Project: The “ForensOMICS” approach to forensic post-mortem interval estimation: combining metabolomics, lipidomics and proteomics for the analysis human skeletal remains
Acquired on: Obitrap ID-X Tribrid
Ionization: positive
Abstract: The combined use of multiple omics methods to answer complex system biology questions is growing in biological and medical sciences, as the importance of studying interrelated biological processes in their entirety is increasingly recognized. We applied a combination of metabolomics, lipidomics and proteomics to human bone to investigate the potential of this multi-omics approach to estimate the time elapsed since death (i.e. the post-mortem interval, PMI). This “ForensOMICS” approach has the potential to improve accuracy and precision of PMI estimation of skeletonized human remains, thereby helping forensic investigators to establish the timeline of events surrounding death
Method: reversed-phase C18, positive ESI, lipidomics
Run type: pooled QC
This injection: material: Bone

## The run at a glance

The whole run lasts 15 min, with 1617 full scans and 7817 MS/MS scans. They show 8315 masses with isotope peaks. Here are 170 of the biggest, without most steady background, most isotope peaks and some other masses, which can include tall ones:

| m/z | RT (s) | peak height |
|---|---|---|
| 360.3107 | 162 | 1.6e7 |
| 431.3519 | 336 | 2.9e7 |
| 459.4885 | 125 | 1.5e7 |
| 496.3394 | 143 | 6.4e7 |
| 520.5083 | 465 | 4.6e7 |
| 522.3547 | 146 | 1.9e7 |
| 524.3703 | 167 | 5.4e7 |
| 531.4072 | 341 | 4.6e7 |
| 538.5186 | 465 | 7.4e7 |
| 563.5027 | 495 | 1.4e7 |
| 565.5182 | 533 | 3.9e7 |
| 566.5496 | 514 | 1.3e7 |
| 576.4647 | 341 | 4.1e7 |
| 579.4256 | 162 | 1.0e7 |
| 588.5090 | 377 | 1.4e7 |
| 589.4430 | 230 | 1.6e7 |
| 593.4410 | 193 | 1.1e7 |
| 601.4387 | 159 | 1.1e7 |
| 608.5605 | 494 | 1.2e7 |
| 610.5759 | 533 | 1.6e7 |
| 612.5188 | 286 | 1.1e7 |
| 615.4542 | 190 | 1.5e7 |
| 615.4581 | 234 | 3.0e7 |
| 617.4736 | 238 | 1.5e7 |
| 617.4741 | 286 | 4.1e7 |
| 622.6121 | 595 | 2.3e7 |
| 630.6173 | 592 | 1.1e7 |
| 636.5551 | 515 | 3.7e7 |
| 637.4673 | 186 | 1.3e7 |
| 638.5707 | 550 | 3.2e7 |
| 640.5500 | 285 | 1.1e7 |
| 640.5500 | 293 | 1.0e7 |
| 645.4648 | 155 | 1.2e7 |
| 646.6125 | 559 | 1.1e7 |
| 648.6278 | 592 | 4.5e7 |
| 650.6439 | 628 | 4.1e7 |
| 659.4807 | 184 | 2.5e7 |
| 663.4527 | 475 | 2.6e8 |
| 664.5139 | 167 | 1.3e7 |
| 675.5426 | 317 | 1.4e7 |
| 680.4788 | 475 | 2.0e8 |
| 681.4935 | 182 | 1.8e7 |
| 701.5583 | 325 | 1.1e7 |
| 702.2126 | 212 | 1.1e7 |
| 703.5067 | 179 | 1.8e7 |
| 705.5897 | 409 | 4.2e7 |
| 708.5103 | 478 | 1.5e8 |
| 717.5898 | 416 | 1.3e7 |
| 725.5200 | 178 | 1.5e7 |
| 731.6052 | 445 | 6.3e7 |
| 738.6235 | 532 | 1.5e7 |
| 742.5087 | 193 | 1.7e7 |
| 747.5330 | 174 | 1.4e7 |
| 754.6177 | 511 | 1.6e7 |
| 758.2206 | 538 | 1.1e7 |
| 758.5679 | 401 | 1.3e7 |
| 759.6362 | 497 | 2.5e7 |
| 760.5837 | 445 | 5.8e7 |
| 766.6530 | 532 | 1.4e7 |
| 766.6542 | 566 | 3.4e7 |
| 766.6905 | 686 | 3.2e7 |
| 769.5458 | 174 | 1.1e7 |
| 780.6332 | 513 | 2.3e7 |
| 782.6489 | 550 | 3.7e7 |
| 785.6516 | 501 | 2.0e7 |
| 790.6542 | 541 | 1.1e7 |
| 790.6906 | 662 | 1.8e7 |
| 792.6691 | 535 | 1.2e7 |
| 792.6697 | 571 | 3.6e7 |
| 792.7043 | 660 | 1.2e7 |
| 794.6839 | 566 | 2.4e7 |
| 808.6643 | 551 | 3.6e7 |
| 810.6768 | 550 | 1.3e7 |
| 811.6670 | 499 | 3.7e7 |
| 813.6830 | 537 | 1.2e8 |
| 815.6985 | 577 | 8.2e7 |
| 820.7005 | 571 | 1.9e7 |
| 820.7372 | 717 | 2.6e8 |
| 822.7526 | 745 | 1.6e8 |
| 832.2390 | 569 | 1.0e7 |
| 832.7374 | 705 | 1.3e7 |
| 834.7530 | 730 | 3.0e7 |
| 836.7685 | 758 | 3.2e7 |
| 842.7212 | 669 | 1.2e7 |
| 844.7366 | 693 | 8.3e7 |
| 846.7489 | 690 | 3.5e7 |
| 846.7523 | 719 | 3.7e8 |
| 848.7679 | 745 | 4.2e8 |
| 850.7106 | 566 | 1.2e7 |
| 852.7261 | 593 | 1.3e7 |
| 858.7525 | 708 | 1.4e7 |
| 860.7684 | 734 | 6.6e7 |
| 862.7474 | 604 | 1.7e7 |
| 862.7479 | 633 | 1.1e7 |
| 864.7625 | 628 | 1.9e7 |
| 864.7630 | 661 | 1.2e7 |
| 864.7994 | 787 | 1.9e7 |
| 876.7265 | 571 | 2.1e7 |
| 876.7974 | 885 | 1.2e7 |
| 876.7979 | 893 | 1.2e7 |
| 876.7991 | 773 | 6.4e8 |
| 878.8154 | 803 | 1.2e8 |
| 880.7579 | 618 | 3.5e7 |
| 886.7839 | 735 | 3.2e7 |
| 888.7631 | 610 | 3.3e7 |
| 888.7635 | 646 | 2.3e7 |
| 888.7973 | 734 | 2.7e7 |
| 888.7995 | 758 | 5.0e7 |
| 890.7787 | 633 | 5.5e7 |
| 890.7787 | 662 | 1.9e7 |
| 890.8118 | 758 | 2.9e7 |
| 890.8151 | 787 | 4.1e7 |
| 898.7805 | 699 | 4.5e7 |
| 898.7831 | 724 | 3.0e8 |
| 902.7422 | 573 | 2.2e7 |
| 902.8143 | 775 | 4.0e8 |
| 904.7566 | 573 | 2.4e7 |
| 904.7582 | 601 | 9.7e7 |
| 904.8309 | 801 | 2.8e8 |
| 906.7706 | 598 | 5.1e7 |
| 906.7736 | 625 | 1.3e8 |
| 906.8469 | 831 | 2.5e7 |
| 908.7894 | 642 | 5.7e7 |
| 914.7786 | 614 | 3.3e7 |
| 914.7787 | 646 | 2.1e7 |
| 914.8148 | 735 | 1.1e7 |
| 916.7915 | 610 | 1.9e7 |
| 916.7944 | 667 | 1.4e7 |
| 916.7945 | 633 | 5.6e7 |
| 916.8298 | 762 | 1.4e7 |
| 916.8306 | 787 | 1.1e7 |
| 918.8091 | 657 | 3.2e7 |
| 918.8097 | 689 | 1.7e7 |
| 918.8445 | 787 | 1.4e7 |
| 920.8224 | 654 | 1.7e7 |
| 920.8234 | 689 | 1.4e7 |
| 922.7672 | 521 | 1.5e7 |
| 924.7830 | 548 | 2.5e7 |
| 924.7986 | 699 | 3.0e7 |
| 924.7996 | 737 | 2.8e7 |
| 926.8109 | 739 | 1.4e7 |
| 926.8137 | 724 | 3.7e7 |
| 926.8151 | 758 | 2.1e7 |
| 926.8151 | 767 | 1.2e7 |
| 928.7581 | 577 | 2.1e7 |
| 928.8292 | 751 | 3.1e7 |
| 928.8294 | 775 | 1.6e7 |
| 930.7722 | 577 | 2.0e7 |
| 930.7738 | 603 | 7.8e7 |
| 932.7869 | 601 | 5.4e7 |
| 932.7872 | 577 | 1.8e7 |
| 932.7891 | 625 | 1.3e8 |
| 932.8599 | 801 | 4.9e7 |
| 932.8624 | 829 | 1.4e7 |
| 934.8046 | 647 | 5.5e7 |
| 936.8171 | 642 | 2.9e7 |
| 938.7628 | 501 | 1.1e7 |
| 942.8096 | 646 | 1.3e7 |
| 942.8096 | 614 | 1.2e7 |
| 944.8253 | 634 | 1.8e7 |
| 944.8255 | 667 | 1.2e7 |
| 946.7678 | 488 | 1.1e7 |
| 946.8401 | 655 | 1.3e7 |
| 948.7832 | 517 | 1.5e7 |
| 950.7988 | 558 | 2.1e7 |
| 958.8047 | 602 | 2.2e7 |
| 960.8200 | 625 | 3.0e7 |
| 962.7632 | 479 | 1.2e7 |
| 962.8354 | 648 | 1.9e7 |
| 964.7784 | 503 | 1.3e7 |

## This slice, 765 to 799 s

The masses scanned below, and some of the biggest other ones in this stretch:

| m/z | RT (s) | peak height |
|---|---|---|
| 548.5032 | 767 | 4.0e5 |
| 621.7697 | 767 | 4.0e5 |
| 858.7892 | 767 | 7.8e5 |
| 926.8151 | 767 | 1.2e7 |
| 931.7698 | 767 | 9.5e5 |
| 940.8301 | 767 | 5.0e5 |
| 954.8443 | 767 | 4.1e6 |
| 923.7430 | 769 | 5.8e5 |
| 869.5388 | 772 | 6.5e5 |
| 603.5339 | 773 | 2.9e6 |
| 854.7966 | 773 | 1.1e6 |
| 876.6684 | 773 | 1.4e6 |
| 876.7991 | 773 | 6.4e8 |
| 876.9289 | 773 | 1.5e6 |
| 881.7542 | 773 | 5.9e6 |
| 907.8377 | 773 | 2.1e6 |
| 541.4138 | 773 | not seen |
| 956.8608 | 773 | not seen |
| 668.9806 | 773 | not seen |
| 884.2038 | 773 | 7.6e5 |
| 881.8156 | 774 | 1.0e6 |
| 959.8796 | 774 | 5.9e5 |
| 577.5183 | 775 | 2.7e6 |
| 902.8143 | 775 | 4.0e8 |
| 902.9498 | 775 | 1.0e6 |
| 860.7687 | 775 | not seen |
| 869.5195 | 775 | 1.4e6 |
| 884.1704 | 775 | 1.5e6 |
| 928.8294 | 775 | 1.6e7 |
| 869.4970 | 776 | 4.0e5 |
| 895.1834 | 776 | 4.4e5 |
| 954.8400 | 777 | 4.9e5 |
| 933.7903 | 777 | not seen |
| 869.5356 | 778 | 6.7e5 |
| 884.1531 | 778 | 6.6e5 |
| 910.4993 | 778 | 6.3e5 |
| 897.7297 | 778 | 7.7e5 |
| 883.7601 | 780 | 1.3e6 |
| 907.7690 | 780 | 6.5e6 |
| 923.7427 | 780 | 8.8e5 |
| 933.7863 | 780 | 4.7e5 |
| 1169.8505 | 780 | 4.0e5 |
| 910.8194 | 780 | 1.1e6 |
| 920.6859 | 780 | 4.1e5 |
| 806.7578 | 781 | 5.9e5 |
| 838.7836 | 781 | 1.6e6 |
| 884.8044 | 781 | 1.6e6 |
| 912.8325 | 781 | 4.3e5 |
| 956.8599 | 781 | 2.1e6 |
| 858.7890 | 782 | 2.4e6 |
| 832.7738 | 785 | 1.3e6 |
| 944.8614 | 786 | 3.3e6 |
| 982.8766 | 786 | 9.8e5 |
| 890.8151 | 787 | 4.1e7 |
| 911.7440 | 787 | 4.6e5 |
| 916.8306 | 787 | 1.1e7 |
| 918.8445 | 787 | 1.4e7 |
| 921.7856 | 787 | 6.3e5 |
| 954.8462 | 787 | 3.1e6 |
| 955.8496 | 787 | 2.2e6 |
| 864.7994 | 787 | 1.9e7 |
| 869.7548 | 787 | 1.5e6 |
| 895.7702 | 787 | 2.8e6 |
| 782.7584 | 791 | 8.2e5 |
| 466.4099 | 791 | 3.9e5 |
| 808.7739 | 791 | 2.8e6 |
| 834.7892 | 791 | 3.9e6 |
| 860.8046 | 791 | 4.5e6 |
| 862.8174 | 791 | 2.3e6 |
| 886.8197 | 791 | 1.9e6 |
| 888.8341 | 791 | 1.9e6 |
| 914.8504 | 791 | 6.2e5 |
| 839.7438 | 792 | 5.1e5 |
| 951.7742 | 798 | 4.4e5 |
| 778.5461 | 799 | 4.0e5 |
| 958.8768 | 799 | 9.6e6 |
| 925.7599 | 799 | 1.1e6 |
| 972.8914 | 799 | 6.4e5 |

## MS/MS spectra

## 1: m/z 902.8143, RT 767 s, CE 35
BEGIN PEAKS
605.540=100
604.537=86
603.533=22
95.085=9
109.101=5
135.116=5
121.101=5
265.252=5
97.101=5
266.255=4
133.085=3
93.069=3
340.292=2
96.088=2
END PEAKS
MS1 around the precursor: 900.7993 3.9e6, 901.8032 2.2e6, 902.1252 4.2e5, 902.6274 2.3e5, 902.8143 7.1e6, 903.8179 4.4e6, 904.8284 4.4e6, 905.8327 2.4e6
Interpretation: Lipid: TG 54:3 (C57H104O6, [M+NH4]+).
Fragment ions:
- 95.085 = C7H11+
- 97.101 = C7H13+
- 109.101 = C8H13+
- 121.101 = C9H13+
- 135.116 = C10H15+
- 265.252 = C18H33O+
- 603.533 = C39H71O4+

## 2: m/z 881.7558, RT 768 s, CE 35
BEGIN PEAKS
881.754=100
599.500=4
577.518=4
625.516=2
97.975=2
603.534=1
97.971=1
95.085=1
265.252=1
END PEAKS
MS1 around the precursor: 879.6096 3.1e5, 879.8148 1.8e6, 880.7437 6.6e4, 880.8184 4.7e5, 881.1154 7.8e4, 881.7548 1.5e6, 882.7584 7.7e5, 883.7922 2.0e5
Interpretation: Likely formula C55H102O6 ([M+Na]+, ion C55H102NaO6+). Confidence 0.96. Likely class: Glycerolipids.
Fragment ions:
- 95.085 = C7H11+
- 265.252 = C18H33O+
- 577.518 = C37H69O4+
- 603.534 = C39H71O4+
- 625.516 = C39H70NaO4+
- 881.754 = precursor

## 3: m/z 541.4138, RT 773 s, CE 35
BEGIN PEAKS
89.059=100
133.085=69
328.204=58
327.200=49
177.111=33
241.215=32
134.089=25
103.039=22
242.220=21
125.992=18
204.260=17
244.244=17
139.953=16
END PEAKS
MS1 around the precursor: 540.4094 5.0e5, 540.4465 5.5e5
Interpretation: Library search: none. No confident formula. Low-mass fragments fit 133.085 C6H13O3+, 103.039 C4H7O3+, 89.059 C4H9O2+. Often a marker: 133.085 (polyethylene glycol unit), 89.059 (polyethylene glycol unit); isomers are possible.

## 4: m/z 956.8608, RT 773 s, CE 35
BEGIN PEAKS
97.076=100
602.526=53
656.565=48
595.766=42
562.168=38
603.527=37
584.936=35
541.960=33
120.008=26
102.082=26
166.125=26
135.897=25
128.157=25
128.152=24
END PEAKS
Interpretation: Composition C61H114NO6+; not identified further. Much of the strong signal is not assigned to this ion.

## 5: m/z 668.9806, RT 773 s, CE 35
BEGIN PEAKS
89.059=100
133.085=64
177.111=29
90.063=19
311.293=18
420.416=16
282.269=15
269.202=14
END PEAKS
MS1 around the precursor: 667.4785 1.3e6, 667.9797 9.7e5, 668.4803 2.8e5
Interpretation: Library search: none. No confident formula. Low-mass fragments fit 133.085 C6H13O3+, 89.059 C4H9O2+. Often a marker: 133.085 (polyethylene glycol unit), 89.059 (polyethylene glycol unit); isomers are possible.

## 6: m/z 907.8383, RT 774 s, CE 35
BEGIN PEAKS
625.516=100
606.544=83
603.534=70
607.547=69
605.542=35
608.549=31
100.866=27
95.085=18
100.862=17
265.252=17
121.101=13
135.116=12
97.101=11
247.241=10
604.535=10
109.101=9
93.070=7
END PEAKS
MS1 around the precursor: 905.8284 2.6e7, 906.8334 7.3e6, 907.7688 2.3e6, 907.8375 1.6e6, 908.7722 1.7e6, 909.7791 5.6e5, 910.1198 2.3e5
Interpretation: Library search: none. No confident formula. Low-mass fragments fit 135.116 C10H15+, 121.101 C9H13+, 109.101 C8H13+, 97.101 C7H13+, 95.085 C7H11+, 93.070 C7H9+. The spectrum may be mixed.

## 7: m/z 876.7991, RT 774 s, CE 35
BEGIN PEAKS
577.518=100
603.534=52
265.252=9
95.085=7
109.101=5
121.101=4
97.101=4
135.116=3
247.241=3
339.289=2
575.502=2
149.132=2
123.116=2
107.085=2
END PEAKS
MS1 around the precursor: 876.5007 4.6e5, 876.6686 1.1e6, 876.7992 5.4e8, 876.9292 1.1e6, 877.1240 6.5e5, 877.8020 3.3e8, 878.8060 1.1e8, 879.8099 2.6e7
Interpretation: Comes out with scan 2, and together they fit one molecule, C55H102O6, as [M+Na]+ there and [M+NH4]+ here. Lipid: TG 52:2 (C55H102O6, [M+NH4]+). Sum composition; the individual chains are not resolved.
Fragment ions:
- 95.085 = C7H11+
- 109.101 = C8H13+
- 121.101 = C9H13+
- 265.252 = C18H33O+
- 577.518 = C37H69O4+
- 603.534 = C39H71O4+

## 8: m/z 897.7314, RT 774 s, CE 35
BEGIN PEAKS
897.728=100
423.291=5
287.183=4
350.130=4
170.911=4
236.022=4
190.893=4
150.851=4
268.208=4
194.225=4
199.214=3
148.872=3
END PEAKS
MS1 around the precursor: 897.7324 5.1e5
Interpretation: Composition C55H102KO6+; not identified further. Another ion of the same compound would help confirm this.

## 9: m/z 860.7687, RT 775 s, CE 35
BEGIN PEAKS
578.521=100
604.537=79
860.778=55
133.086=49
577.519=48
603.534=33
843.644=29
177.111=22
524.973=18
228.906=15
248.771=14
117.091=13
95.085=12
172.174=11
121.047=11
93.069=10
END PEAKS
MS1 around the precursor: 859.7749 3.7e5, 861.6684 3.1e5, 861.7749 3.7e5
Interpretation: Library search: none. No confident formula. Low-mass fragments fit 133.086 C6H13O3+, 117.091 C6H13O2+, 95.085 C7H11+, 93.069 C7H9+. Often a marker: 133.086 (polyethylene glycol unit); isomers are possible.

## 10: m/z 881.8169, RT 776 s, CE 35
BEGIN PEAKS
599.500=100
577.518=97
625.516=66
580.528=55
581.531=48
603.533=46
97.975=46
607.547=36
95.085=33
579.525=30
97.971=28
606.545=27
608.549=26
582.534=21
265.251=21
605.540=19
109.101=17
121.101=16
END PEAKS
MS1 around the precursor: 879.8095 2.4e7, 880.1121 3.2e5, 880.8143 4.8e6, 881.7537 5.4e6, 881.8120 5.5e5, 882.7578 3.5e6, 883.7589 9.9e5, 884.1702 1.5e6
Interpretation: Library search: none. No confident formula. Low-mass fragments fit 121.101 C9H13+, 109.101 C8H13+, 95.085 C7H11+. The spectrum may be mixed.

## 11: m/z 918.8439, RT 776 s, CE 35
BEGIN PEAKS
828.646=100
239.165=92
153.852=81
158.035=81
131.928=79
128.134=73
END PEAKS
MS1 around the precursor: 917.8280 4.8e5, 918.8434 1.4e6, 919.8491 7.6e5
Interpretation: Ion formula probably C58H112NO6+. A better scan would help confirm this. Much of the strong signal is not assigned to this ion.

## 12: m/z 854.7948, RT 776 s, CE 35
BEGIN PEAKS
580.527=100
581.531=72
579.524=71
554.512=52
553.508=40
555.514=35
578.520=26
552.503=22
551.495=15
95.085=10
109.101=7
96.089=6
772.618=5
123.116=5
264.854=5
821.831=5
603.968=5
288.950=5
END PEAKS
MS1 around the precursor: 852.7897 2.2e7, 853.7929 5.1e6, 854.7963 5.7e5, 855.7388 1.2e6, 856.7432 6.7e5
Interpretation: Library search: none. No confident formula. Low-mass fragments fit 109.101 C8H13+, 95.085 C7H11+.

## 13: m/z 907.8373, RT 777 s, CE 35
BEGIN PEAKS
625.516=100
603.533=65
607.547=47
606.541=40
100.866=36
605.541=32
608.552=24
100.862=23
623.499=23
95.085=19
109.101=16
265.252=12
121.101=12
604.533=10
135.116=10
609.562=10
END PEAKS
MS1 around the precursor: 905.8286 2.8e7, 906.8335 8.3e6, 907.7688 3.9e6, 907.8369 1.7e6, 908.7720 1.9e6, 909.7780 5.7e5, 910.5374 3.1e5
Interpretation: Ion formula probably C56H111N2O6+. Another ion of the same compound would help confirm this. The spectrum may be mixed.

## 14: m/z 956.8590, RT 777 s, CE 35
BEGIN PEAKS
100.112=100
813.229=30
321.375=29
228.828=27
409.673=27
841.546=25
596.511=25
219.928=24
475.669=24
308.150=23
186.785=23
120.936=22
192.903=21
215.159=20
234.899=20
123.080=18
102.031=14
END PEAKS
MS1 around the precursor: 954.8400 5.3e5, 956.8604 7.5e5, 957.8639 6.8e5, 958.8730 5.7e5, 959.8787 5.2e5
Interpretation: Composition C61H114NO6+; not identified further. A better scan would help confirm this. Much of the strong signal is not assigned to this ion.

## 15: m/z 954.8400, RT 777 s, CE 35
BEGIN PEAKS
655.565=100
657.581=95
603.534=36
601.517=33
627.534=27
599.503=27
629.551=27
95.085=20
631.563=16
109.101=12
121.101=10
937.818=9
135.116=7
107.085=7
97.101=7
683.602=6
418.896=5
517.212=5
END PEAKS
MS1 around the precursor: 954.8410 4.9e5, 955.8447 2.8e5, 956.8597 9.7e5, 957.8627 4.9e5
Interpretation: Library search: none. No confident formula. Low-mass fragments fit 135.116 C10H15+, 121.101 C9H13+, 109.101 C8H13+, 107.085 C8H11+, 97.101 C7H13+, 95.085 C7H11+.

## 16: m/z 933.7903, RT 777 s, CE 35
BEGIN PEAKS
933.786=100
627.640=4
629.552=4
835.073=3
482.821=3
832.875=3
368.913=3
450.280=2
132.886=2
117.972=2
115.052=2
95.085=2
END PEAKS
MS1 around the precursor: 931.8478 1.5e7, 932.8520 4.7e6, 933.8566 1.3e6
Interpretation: Ion formula probably C61H105O6+. A better scan would help confirm this.

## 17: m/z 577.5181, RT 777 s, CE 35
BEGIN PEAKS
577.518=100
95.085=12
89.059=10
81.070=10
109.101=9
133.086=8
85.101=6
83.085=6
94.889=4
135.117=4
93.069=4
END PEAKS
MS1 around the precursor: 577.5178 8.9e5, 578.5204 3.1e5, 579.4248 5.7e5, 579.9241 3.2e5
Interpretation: Appears at about the same time as scan 7, which has this ion among its fragments, so it may be a piece broken off in the ion source. Going by this scan only: Likely formula C37H70O5 ([M+H-H2O]+, ion C37H69O4+). Confidence 0.72. Likely class: Glycerolipids.
Fragment ions:
- 81.070 = C6H9+
- 83.085 = C6H11+
- 85.101 = C6H13+
- 93.069 = C7H9+
- 95.085 = C7H11+
- 109.101 = C8H13+
- 135.117 = C10H15+
- 577.518 = precursor

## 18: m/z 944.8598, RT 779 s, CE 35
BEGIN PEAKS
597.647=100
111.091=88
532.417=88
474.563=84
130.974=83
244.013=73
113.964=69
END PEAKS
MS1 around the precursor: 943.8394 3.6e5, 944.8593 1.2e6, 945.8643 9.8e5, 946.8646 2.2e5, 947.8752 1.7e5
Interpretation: Ion formula probably C60H114NO6+. A better scan would help confirm this.

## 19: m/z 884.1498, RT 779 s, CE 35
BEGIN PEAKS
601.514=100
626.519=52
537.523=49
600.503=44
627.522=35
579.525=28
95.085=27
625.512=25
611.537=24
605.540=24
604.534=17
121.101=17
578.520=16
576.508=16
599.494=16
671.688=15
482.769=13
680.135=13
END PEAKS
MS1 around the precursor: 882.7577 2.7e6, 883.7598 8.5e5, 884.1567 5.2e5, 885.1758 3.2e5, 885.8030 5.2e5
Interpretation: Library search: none. No confident formula. Low-mass fragments fit 121.101 C9H13+, 95.085 C7H11+. The spectrum may be mixed.

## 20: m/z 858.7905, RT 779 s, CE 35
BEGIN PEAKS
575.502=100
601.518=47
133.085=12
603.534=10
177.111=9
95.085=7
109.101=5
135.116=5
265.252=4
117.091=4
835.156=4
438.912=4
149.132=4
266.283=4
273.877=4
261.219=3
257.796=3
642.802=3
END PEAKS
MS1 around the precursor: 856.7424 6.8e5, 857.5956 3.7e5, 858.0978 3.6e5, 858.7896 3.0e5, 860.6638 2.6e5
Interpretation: Ion formula probably C55H104NO5+.
Fragment ions:
- 95.085 = C7H11+
- 109.101 = C8H13+
- 117.091 = C6H13O2+
- 135.116 = C10H15+
- 265.252 = C18H33O+
- 575.502 = C37H67O4+
- 601.518 = C39H69O4+
- 603.534 = C39H71O4+

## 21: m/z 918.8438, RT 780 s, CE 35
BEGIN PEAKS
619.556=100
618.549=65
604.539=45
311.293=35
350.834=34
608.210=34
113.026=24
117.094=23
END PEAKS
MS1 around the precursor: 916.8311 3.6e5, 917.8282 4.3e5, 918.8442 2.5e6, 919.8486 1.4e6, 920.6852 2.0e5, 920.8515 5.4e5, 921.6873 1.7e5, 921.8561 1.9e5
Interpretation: Composition C58H112NO6+; not identified further. A better scan would help confirm this.

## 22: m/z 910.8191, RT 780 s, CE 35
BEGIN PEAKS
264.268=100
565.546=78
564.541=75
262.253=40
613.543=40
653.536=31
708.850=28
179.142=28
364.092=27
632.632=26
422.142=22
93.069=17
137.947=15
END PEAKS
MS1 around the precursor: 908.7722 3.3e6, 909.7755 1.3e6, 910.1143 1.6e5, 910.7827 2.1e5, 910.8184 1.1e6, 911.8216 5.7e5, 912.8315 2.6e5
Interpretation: Composition C59H108NO5+; not identified further. A better scan would help confirm this.

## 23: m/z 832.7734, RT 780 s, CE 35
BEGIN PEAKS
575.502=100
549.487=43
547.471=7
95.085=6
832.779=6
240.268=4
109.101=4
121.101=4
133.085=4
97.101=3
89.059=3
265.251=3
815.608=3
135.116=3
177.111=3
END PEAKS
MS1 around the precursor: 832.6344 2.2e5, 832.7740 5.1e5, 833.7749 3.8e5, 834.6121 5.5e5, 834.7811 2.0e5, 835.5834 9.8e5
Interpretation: Likely formula C53H98O5 ([M+NH4]+, ion C53H102NO5+). Confidence 0.85. Likely class: Glycerolipids.
Fragment ions:
- 95.085 = C7H11+
- 109.101 = C8H13+
- 240.268 = C16H34N+
- 547.471 = C35H63O4+
- 549.487 = C35H65O4+
- 575.502 = C37H67O4+
- 832.779 = precursor

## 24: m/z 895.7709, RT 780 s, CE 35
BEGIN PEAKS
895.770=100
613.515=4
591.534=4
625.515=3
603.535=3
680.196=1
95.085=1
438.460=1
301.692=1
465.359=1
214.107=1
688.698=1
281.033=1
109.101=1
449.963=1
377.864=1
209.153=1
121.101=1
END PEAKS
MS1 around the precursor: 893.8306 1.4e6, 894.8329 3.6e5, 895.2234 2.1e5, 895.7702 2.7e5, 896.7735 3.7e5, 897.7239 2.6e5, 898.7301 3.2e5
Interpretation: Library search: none. No confident formula. Low-mass fragments fit 121.101 C9H13+, 109.101 C8H13+, 95.085 C7H11+.

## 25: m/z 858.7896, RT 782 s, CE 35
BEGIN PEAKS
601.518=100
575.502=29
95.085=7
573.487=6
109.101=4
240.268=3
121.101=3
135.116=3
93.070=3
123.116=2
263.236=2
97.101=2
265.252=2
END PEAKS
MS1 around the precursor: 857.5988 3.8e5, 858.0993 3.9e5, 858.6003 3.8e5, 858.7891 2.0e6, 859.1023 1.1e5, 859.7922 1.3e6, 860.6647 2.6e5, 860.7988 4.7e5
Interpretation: Likely formula C55H100O5 ([M+NH4]+, ion C55H104NO5+). Confidence 0.93. Likely class: Glycerolipids.
Fragment ions:
- 95.085 = C7H11+
- 109.101 = C8H13+
- 573.487 = C37H65O4+
- 575.502 = C37H67O4+
- 601.518 = C39H69O4+

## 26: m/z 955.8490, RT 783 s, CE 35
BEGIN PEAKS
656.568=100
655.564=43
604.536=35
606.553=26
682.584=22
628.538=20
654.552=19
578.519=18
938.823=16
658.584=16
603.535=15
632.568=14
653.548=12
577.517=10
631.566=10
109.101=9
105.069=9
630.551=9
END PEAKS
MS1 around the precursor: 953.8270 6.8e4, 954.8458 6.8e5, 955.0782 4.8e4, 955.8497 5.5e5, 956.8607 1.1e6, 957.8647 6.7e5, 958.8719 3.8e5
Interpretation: Composition C61H112NO6+; not identified further. The selected precursor is its M+1 isotope peak.

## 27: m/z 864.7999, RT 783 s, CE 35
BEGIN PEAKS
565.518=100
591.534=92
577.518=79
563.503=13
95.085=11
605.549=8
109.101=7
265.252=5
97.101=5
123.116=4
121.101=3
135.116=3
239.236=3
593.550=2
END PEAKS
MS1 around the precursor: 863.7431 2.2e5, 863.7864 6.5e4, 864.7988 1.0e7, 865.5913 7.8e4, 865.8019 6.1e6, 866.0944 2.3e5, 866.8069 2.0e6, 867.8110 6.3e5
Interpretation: Level 3: TG 51:1 | C54H102O6 | [M+NH4]+. Sum composition; the individual chains are not resolved.
Fragment ions:
- 95.085 = C7H11+
- 97.101 = C7H13+
- 109.101 = C8H13+
- 265.252 = C18H33O+
- 563.503 = C36H67O4+
- 565.518 = C36H69O4+
- 577.518 = C37H69O4+
- 591.534 = C38H71O4+
- 605.549 = C39H73O4+

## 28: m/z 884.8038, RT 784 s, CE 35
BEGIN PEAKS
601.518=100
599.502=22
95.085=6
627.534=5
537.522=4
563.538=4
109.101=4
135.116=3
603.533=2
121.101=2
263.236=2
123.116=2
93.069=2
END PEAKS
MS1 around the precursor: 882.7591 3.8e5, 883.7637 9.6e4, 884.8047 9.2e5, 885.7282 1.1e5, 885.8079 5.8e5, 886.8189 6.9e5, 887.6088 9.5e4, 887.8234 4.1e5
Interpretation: Likely formula C57H102O5 ([M+NH4]+, ion C57H106NO5+). Confidence 0.90. Likely class: Glycerolipids.
Fragment ions:
- 95.085 = C7H11+
- 537.522 = C35H69O3+
- 599.502 = C39H67O4+
- 601.518 = C39H69O4+
- 627.534 = C41H71O4+

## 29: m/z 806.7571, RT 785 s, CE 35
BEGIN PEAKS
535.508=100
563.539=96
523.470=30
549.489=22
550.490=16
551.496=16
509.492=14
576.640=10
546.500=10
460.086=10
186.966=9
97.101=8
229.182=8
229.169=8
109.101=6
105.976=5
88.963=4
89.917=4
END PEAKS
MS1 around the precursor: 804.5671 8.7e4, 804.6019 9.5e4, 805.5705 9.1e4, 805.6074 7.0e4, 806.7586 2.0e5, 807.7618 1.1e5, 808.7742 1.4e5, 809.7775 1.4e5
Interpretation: Likely formula C51H96O5 ([M+NH4]+, ion C51H100NO5+). Confidence 1.00. Likely class: Glycerolipids.
Fragment ions:
- 97.101 = C7H13+
- 109.101 = C8H13+
- 509.492 = C33H65O3+
- 523.470 = C33H63O4+
- 535.508 = C35H67O3+
- 563.539 = C37H71O3+

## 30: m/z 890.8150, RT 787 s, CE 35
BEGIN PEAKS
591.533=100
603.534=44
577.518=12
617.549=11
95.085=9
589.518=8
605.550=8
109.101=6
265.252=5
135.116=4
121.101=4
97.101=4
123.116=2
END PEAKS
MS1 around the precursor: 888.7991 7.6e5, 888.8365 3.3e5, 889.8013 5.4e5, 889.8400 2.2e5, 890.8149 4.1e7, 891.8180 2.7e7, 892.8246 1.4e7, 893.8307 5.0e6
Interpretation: Lipid: TG 53:2 (C56H104O6, [M+NH4]+). Only the total of carbons and double bonds is known.
Fragment ions:
- 95.085 = C7H11+
- 109.101 = C8H13+
- 121.101 = C9H13+
- 135.116 = C10H15+
- 265.252 = C18H33O+
- 577.518 = C37H69O4+
- 589.518 = C38H69O4+
- 591.533 = C38H71O4+
- 603.534 = C39H71O4+
- 605.550 = C39H73O4+
- 617.549 = C40H73O4+

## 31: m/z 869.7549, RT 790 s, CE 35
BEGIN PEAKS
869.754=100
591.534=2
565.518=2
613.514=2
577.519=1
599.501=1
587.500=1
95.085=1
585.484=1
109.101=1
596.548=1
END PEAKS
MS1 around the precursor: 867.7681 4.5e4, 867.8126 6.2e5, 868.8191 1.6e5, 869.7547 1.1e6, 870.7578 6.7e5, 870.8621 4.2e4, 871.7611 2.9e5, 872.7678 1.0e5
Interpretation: Elutes with scan 27, and the two masses fit one molecule, C54H102O6, as [M+NH4]+ there and [M+Na]+ here. So this ion is probably C54H102NaO6+.
Fragment ions:
- 95.085 = C7H11+
- 109.101 = C8H13+
- 565.518 = C36H69O4+
- 577.519 = C37H69O4+
- 585.484 = C36H66NaO4+
- 591.534 = C38H71O4+
- 599.501 = C37H68NaO4+
- 613.514 = C38H70NaO4+
- 869.754 = precursor

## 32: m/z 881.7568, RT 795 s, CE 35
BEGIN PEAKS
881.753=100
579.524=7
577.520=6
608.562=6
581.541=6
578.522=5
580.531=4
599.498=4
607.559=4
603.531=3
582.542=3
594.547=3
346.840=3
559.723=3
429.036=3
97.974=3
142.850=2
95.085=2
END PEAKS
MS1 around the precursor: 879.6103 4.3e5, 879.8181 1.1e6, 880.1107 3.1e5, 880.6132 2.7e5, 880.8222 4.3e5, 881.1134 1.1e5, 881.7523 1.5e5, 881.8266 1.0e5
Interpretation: This mass peaks at the same time as that of scan 7, and the two masses fit one molecule, C55H102O6, as [M+NH4]+ there and [M+Na]+ here. From this scan alone: Ion formula probably C57H101O6+. A better scan would help confirm this. The spectrum may be mixed.

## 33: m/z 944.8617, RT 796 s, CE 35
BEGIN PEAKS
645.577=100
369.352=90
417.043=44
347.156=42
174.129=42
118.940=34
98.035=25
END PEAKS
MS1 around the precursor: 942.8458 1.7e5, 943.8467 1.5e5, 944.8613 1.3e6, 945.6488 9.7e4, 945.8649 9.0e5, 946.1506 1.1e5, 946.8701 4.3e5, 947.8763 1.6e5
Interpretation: Ion formula probably C60H114NO6+. A better scan would help confirm this.

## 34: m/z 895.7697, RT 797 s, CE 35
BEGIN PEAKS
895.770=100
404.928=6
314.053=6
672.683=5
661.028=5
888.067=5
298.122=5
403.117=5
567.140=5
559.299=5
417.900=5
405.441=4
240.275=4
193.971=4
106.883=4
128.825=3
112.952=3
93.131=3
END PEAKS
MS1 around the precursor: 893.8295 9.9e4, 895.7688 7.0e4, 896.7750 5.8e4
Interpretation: Comes out with scan 30, and the two masses fit one molecule, C56H104O6, as [M+NH4]+ there and [M+Na]+ here. Without that clue: Ion formula probably C58H103O6+. A better scan would help confirm this.

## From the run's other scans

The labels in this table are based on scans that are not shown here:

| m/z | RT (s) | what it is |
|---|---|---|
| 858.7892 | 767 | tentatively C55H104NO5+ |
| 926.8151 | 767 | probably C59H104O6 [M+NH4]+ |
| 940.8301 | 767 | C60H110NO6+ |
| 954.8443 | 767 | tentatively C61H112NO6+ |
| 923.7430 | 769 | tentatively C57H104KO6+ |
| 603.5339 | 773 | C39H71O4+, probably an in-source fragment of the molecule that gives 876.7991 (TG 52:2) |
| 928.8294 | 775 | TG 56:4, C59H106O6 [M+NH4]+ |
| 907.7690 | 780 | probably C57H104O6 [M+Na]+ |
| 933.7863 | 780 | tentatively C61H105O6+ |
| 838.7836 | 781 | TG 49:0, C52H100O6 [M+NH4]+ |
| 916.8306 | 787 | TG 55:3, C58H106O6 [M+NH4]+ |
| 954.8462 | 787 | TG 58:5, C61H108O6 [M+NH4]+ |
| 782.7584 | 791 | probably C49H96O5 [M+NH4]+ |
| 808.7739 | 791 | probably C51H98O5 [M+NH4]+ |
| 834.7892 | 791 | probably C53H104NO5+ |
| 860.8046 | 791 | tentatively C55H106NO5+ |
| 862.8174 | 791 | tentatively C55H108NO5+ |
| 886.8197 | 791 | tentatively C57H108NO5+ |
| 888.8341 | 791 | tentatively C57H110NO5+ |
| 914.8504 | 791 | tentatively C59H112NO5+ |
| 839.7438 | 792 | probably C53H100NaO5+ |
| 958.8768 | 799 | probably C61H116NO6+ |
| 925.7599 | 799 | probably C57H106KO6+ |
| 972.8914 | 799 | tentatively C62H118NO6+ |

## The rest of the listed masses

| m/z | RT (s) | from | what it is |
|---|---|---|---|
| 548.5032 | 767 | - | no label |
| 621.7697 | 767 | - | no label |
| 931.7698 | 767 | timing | probably [M+Na]+ of the molecule that gives 926.8151 (C59H104O6) |
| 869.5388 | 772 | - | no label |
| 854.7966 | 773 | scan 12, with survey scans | probably an isotope peak of 850.7834 |
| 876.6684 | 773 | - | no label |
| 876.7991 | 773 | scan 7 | TG 52:2, C55H102O6 [M+NH4]+ |
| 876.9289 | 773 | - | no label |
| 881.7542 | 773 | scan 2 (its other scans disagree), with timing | probably [M+Na]+ of the molecule that gives 876.7991 (TG 52:2) |
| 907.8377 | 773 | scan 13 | tentatively C56H111N2O6+ (the spectrum may be mixed) |
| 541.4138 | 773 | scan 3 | no label |
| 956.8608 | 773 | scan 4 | probably C61H114NO6+ (the spectrum may be mixed) (not in the survey scan, so doubtful) |
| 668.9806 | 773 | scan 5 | no label |
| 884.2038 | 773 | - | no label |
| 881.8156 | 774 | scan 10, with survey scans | probably an isotope peak of 876.7991 |
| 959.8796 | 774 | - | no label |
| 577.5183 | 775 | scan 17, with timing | C37H69O4+, probably an in-source fragment of the molecule that gives 876.7991 (TG 52:2) |
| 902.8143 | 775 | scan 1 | TG 54:3, C57H104O6 [M+NH4]+ |
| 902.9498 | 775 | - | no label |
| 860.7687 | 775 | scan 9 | no label |
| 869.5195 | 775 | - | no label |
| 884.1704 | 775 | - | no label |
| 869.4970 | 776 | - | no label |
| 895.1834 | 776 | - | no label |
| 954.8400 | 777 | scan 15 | no label |
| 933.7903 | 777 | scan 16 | tentatively C61H105O6+ (not in the survey scan, so doubtful) |
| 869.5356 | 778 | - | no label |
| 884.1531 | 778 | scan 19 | no label |
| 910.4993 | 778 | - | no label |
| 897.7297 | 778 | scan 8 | probably C55H102KO6+ |
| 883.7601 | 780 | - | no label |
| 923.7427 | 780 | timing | probably [M+K]+ of the molecule that gives 907.7690 (C57H104O6) |
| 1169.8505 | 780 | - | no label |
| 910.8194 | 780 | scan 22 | probably C59H108NO5+ |
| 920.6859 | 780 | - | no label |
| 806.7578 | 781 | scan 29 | probably C51H96O5 [M+NH4]+ |
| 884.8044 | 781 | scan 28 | probably C57H102O5 [M+NH4]+ |
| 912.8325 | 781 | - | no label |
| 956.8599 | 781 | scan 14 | probably C61H114NO6+ (the spectrum may be mixed) |
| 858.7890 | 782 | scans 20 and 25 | probably C55H100O5 [M+NH4]+ |
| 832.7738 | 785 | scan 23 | probably C53H98O5 [M+NH4]+ |
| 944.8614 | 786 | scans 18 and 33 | tentatively C60H114NO6+ |
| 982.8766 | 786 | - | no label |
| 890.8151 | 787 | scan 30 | TG 53:2, C56H104O6 [M+NH4]+ |
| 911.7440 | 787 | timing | probably [M+K]+ of the molecule that gives 890.8151 (TG 53:2) |
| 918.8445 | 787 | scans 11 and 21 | tentatively C58H112NO6+ (the spectrum may be mixed) |
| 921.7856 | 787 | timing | probably [M+Na]+ of the molecule that gives 916.8306 (TG 55:3) |
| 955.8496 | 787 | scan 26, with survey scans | probably an isotope peak of 954.8462 |
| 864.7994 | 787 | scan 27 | TG 51:1, C54H102O6 [M+NH4]+ |
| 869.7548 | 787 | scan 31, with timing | probably [M+Na]+ of the molecule that gives 864.7994 (TG 51:1) |
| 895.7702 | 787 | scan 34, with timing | tentatively C58H103O6+, though it may just be [M+Na]+ of the molecule that gives 890.8151 (TG 53:2) |
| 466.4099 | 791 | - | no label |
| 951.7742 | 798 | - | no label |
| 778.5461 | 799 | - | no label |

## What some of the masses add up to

- At 767 s, 2 masses probably come from one molecule, C59H104O6: 926.8151 [M+NH4]+ and 931.7698 [M+Na]+.
- At 773 s, 4 masses probably come from one molecule, TG 52:2 (C55H102O6): 876.7991 [M+NH4]+, 881.7542 [M+Na]+, 577.5183 fragment and 603.5339 fragment.
- At 780 s, 2 masses probably come from one molecule, C57H104O6: 907.7690 [M+Na]+ and 923.7427 [M+K]+.
- At 787 s, 2 masses probably come from one molecule, TG 53:2 (C56H104O6): 890.8151 [M+NH4]+ and 911.7440 [M+K]+.
- At 787 s, 2 masses probably come from one molecule, TG 55:3 (C58H106O6): 916.8306 [M+NH4]+ and 921.7856 [M+Na]+.
- At 787 s, 2 masses probably come from one molecule, TG 51:1 (C54H102O6): 864.7994 [M+NH4]+ and 869.7548 [M+Na]+.